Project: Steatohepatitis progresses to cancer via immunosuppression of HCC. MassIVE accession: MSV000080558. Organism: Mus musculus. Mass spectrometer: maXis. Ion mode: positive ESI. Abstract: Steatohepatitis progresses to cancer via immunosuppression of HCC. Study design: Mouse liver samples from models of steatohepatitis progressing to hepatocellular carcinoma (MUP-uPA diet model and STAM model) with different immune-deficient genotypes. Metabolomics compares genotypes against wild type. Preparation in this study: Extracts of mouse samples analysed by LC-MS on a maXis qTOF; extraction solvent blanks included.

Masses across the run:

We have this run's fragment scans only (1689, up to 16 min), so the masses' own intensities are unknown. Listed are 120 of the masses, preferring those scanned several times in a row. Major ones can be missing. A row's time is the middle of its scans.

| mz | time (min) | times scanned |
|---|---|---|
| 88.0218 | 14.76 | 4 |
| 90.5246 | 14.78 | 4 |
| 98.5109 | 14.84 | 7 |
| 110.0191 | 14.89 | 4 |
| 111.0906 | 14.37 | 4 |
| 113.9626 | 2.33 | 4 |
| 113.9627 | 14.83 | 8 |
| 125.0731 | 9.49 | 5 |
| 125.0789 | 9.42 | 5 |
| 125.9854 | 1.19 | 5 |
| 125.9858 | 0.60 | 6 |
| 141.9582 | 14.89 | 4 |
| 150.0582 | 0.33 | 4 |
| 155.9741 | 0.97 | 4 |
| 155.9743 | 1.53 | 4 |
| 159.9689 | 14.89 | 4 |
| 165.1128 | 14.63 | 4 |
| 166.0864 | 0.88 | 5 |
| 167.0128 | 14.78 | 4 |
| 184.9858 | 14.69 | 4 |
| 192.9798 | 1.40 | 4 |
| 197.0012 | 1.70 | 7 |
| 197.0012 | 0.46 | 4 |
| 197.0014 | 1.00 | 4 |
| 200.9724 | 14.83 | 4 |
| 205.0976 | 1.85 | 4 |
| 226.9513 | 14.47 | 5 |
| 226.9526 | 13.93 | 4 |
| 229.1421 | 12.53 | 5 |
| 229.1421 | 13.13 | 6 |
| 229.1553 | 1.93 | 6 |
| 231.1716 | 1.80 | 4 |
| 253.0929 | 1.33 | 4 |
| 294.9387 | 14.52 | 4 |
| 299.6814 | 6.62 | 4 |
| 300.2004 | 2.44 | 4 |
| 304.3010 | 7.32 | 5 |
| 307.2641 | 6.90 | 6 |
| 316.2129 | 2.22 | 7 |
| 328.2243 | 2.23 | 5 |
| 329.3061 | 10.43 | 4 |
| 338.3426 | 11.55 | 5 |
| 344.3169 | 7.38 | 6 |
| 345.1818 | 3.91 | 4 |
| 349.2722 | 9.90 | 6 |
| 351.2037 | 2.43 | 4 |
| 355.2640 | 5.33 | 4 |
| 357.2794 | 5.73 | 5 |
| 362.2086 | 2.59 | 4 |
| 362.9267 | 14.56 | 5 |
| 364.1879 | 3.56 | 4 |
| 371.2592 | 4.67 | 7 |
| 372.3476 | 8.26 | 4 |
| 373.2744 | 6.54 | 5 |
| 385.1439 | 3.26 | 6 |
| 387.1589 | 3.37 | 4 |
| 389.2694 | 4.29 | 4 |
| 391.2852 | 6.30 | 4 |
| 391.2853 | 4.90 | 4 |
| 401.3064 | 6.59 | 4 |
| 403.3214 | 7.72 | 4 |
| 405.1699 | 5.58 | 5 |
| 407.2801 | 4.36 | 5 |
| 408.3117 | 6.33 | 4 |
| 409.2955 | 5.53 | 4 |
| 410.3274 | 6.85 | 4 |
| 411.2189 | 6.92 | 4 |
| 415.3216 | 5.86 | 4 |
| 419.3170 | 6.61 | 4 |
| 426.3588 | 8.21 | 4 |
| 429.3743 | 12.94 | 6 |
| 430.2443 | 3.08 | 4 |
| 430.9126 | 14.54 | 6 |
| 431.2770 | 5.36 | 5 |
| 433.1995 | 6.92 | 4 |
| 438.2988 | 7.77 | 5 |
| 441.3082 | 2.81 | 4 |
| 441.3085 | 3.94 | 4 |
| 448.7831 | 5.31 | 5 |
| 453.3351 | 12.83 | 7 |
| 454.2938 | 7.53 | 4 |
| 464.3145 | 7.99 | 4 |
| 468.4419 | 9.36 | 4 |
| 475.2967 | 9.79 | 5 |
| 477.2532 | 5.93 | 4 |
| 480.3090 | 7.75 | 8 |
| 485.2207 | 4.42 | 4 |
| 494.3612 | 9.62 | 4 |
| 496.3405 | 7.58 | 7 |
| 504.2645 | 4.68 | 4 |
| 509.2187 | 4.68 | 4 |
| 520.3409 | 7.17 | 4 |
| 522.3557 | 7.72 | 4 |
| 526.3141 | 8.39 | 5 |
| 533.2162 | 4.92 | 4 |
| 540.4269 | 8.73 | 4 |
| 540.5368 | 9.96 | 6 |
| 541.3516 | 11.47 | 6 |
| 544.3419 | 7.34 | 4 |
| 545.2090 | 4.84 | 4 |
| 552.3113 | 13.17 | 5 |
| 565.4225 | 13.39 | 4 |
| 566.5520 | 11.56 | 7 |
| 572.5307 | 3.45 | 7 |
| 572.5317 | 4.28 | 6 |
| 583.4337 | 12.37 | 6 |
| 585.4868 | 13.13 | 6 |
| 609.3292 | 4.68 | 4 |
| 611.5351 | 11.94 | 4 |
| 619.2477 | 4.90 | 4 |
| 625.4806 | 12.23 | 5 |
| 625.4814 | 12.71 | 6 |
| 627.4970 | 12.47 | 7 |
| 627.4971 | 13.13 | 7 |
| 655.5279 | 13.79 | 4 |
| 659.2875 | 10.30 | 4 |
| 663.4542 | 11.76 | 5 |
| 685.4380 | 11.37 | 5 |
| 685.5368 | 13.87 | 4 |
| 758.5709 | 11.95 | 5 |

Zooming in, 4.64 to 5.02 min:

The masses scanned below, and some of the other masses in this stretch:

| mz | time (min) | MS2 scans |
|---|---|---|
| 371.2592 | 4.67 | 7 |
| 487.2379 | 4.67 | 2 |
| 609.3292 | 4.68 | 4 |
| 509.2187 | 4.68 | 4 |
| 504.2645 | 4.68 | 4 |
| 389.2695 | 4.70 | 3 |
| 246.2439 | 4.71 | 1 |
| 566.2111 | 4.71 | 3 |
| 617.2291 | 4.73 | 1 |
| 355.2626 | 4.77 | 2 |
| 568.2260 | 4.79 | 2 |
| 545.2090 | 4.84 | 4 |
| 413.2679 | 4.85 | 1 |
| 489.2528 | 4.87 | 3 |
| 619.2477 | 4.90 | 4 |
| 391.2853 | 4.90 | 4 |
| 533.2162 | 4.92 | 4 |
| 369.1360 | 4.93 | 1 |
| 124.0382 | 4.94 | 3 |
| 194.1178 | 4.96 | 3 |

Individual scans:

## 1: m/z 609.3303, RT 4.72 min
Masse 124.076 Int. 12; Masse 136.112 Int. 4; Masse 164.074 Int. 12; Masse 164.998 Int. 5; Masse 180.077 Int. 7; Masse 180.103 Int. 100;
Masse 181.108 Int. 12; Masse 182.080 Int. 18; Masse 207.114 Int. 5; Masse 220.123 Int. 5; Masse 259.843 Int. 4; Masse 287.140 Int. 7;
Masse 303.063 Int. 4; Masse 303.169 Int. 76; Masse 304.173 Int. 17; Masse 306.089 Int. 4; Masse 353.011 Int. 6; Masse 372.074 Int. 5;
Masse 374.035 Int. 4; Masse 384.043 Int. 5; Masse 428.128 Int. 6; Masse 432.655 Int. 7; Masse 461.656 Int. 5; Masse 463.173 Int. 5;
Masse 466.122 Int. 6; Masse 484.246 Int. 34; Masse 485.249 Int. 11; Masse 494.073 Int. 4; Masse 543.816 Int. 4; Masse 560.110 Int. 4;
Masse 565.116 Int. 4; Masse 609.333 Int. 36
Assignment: Tentative composition C33H45N4O7+. Estimated probability 0.70.
Assigned peaks:
  124.076 C7H10NO+
  136.112 C9H14N+
  180.077 C8H10N3O2+
  180.103 C10H14NO2+
  207.114 C11H15N2O2+
  463.173 C27H27O7+
  609.333 C33H45N4O7+ precursor
Ranked candidates for C33H44N4O7 [M+H]+:
  CCC1=C(C)C(Cc2[nH]c(Cc3[nH]c(CC4NC(=O)C(C)=C4CCO)c(C)c3CCC(=O)O)c(CCC(=O)O)c2C)NC1=O 0.19
  none of these 0.81

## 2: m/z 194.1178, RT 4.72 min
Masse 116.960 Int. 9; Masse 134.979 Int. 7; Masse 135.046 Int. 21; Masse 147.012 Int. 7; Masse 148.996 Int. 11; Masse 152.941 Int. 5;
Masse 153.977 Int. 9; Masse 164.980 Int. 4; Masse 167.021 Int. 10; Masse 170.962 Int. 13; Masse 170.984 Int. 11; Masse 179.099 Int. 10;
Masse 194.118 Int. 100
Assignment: Composition C11H16NO2+; not identified further. This scan alone may not settle the call.

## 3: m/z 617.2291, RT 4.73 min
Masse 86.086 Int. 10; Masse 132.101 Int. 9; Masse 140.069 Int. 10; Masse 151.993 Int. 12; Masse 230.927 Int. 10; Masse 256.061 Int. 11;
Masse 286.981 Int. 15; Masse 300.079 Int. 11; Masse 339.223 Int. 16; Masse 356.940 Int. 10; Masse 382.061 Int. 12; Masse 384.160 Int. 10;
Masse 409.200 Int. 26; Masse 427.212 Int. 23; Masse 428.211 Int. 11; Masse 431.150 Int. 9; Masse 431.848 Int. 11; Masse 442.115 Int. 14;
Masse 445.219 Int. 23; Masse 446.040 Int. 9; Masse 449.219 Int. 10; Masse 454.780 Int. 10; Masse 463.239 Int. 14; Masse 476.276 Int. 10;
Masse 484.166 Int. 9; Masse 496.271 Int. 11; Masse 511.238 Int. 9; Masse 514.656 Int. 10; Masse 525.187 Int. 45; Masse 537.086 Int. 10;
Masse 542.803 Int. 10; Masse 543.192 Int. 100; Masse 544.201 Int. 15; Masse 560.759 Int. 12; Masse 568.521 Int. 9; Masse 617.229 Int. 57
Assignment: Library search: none. Formula candidates: C28H43O11P2+ 0.18.

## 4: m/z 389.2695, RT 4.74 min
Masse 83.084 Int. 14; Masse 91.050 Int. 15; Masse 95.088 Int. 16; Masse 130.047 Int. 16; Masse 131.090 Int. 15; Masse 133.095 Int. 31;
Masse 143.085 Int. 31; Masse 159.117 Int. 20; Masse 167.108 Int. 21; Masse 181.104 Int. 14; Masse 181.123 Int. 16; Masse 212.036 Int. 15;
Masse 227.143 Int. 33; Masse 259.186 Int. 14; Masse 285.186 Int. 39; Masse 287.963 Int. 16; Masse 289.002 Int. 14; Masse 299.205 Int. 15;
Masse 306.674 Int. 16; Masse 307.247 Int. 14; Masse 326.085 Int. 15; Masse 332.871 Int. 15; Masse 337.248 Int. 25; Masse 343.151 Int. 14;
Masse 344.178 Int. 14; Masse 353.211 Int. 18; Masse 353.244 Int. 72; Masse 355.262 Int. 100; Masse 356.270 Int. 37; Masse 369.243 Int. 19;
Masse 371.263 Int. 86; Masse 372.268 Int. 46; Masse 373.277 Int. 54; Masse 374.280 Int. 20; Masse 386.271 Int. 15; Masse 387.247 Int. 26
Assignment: Composition C24H37O4+; not identified further.

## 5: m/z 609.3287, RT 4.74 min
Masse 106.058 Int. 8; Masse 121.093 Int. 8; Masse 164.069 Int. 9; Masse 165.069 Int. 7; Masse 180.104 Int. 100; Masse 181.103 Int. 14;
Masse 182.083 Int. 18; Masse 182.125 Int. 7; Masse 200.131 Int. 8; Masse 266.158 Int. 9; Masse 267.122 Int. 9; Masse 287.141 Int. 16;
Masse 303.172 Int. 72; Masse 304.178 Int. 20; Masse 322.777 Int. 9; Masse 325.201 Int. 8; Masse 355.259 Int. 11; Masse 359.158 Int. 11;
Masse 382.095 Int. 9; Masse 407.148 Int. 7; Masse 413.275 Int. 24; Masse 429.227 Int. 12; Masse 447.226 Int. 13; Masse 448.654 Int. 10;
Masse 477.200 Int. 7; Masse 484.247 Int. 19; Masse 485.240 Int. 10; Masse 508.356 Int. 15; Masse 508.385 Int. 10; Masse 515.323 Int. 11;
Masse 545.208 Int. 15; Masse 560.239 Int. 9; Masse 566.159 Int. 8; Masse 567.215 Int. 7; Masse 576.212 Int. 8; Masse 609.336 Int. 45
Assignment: Tentative composition C33H45N4O7+. This scan alone may not settle the call. Estimated probability 0.69.
Assigned peaks:
  165.069 C13H9+
  181.103 C14H13+
  266.158 C11H24NO6+
  355.259 C19H35N2O4+
  382.095 C20H16NO7+
  407.148 C24H23O6+
  413.275 C20H37N4O5+
  477.200 C27H29N2O6+
Ranked candidates for C33H44N4O7 [M+H]+:
  CCC1=C(C)C(Cc2[nH]c(Cc3[nH]c(CC4NC(=O)C(C)=C4CCO)c(C)c3CCC(=O)O)c(CCC(=O)O)c2C)NC1=O 0.12
  none of these 0.88

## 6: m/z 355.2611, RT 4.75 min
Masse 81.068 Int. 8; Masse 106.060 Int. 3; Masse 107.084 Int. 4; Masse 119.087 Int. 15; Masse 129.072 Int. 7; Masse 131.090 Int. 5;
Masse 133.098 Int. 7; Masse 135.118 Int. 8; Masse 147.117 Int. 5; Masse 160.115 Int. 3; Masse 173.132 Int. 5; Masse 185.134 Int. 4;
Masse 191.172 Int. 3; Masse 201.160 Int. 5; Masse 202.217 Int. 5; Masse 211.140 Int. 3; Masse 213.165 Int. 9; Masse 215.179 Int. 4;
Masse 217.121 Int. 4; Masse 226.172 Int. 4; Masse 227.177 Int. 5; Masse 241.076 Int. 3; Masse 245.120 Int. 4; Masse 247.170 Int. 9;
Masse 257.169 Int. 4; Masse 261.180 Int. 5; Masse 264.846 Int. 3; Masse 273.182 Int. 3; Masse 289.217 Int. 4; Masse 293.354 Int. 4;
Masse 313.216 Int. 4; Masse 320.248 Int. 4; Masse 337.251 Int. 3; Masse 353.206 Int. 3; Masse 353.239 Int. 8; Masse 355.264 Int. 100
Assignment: Composition C24H35O2+; not identified further. This scan alone may not settle the call.

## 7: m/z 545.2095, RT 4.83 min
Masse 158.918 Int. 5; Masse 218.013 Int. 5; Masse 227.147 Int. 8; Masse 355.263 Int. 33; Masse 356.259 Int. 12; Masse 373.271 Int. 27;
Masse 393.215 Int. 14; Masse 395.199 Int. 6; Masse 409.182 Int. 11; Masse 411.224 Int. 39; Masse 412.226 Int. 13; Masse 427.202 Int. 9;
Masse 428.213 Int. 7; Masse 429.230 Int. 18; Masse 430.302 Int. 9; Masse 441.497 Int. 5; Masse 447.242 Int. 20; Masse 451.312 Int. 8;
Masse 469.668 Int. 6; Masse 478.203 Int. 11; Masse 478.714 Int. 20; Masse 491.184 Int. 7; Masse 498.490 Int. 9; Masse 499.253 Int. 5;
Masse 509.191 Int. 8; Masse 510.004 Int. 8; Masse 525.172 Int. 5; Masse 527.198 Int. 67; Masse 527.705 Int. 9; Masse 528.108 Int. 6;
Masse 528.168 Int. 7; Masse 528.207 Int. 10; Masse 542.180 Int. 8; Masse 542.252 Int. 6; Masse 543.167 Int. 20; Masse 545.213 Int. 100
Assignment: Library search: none. No confident formula. Losses from the precursor: H2O to 527.198, 2 H2O to 509.191.

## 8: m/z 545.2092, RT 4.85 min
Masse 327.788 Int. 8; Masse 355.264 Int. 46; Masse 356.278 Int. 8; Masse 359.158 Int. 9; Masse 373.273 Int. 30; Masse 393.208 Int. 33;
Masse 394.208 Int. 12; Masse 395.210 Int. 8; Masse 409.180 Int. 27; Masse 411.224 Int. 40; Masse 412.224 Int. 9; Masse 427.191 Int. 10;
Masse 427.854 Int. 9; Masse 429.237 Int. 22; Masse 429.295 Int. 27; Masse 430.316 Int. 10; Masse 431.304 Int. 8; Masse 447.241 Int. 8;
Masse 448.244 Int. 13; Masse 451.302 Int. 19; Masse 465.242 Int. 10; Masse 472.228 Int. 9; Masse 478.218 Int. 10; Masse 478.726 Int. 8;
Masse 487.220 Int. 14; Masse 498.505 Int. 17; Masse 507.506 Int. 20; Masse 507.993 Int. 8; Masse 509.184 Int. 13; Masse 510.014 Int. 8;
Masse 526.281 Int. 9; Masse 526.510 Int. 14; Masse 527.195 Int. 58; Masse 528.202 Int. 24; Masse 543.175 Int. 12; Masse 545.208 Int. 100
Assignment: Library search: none. No confident formula. Losses from the precursor: H2O to 527.195, 2 H2O to 509.184, HPO3 to 465.242.

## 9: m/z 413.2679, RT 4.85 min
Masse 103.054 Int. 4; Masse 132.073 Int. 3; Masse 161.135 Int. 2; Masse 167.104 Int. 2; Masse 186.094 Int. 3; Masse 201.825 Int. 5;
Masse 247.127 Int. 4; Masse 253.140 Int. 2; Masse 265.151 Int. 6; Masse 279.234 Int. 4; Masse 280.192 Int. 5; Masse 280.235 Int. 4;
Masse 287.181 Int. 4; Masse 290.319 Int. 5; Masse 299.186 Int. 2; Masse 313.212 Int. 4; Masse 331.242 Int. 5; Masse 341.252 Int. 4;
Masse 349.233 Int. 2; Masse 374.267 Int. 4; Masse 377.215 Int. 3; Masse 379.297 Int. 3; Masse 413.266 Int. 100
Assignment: Tentative composition C24H38NaO4+. This scan alone may not settle the call.

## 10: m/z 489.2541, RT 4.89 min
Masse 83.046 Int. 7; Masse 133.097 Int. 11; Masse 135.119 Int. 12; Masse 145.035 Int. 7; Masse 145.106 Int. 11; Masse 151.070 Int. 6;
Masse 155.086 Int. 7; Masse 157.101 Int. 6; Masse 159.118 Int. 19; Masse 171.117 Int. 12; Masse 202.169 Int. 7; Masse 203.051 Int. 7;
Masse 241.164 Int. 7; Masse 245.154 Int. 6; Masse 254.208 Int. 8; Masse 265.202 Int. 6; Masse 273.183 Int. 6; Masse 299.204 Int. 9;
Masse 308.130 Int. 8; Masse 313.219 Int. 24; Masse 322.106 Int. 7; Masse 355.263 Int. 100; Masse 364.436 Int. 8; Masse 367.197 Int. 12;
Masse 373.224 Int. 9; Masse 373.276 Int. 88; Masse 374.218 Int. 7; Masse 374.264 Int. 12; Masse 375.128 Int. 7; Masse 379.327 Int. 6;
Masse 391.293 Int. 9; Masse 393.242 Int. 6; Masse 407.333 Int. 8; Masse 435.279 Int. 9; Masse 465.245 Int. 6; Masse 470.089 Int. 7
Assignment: Likely formula C24H40O8S ([M+H]+, ion C24H41O8S+). Estimated probability 0.83. Likely class: Steroids and steroid derivatives. This scan alone may not settle the call.
Assigned peaks:
  155.086 C12H11+
  157.101 C12H13+
  159.118 C12H15+
  171.117 C13H15+
  241.164 C14H25OS+
  245.154 C16H21O2+
  265.202 C13H29O5+
  273.183 C18H25O2+
  299.204 C17H31O2S+
  313.219 C18H33O2S+
  355.263 C21H39O2S+
  367.197 C20H31O4S+
  373.224 C19H33O7+
  373.276 C21H41O3S+
  393.242 C23H37O3S+ (loss of CH4O5)

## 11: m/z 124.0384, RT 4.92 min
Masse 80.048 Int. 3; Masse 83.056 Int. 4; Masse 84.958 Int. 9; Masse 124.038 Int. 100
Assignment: Composition C6H6NO2+; not identified further. This scan alone may not settle the call.

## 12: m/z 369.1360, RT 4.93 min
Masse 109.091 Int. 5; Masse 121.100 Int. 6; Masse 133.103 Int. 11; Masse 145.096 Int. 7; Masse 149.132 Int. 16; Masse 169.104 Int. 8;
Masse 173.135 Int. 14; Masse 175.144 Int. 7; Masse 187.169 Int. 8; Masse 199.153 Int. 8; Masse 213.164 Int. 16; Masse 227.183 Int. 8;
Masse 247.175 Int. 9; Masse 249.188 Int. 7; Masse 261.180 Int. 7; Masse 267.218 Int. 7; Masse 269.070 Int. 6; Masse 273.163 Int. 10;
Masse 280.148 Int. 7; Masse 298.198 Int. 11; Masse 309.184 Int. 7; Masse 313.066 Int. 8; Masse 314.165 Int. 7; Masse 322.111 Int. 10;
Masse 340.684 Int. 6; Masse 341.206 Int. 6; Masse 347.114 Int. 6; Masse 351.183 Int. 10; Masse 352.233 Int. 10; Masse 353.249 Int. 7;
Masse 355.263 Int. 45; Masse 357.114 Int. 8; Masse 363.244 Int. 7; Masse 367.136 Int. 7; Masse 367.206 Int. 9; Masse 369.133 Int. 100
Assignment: Tentative composition C16H26NaO6S+. This ion alone may not settle the call.

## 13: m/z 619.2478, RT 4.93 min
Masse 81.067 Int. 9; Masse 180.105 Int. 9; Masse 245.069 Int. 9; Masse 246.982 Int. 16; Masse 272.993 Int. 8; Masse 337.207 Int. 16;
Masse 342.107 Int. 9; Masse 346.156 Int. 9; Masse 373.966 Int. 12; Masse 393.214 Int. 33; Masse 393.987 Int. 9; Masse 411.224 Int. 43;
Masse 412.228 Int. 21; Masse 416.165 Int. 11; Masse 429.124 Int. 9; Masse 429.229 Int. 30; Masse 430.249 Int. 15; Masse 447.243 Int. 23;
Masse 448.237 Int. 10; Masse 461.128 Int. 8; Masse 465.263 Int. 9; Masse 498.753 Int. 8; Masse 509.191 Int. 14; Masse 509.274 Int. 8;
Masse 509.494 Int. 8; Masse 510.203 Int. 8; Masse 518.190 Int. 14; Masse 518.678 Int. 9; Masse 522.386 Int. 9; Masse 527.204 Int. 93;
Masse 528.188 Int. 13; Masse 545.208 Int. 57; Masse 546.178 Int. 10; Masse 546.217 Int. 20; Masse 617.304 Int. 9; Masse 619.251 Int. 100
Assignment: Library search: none. No confident formula. Losses from the precursor: C3H9NO2 to 528.188, C8H13NO5 to 416.165.

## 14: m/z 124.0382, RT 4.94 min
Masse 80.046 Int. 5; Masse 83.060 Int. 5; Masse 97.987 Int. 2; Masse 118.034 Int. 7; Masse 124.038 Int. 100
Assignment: Tentative composition C6H6NO2+. This scan alone may not settle the call.

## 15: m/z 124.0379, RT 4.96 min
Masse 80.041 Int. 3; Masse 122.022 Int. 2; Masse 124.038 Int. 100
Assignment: Tentative composition C6H6NO2+. This scan alone may not settle the call.

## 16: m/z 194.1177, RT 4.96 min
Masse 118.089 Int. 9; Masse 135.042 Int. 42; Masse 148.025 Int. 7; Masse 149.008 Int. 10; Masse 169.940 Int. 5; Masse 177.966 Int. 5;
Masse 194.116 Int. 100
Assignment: Tentative composition C11H16NO2+. Estimated probability 0.74.
Assigned peaks:
  135.042 C8H7O2+ (loss of C3H9N)
  194.116 C11H16NO2+ precursor

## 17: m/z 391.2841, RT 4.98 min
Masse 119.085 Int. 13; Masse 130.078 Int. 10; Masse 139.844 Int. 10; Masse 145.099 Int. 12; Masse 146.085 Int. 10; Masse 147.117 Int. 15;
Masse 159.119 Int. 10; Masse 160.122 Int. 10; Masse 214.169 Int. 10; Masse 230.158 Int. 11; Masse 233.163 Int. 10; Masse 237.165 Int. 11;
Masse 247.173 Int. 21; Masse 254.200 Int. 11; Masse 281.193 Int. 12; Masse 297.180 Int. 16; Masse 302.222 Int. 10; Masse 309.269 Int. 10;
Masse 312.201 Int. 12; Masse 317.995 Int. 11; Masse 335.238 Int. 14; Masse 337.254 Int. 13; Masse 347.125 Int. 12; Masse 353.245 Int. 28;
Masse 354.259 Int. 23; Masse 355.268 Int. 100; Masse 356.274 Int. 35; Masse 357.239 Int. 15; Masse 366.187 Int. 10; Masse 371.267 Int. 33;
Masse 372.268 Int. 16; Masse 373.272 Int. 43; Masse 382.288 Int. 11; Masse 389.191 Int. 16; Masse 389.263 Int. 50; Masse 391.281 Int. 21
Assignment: Composition C24H39O4+; not identified further.

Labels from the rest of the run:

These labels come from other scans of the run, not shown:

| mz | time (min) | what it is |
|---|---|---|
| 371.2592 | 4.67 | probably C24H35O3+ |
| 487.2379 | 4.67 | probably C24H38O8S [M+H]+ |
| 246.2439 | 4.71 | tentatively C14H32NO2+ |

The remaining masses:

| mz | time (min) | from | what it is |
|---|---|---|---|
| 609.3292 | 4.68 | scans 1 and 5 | tentatively C33H45N4O7+ |
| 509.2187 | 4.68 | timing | probably [M+Na]+ of the molecule that gives 487.2379 (C24H38O8S) |
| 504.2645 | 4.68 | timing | probably [M+NH4]+ of the molecule that gives 487.2379 (C24H38O8S) |
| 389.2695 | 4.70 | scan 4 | probably C24H37O4+ |
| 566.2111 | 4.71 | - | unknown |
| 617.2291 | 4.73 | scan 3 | unknown |
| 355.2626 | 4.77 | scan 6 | probably C24H35O2+ |
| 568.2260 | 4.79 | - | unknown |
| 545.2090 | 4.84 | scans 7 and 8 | unknown |
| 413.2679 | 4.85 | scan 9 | tentatively C24H38NaO4+ |
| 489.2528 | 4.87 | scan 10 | probably C24H40O8S [M+H]+ |
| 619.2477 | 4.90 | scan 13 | unknown |
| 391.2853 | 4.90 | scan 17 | probably C24H39O4+ |
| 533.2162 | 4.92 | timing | probably [M+2Na-H]+ of the molecule that gives 489.2528 (C24H40O8S) |
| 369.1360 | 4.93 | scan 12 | tentatively C16H26NaO6S+ |
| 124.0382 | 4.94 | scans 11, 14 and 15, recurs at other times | probably C6H6NO2+ (perhaps background, or a peak's tail) |
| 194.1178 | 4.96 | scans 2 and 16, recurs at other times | probably C11H16NO2+ (perhaps background, or a peak's tail) |

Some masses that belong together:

- At 4.67 min, 3 masses probably come from one molecule, C24H38O8S: 487.2379 [M+H]+, 509.2187 [M+Na]+ and 504.2645 [M+NH4]+.
- At 4.87 min, 2 masses probably come from one molecule, C24H40O8S: 489.2528 [M+H]+ and 533.2162 [M+2Na-H]+.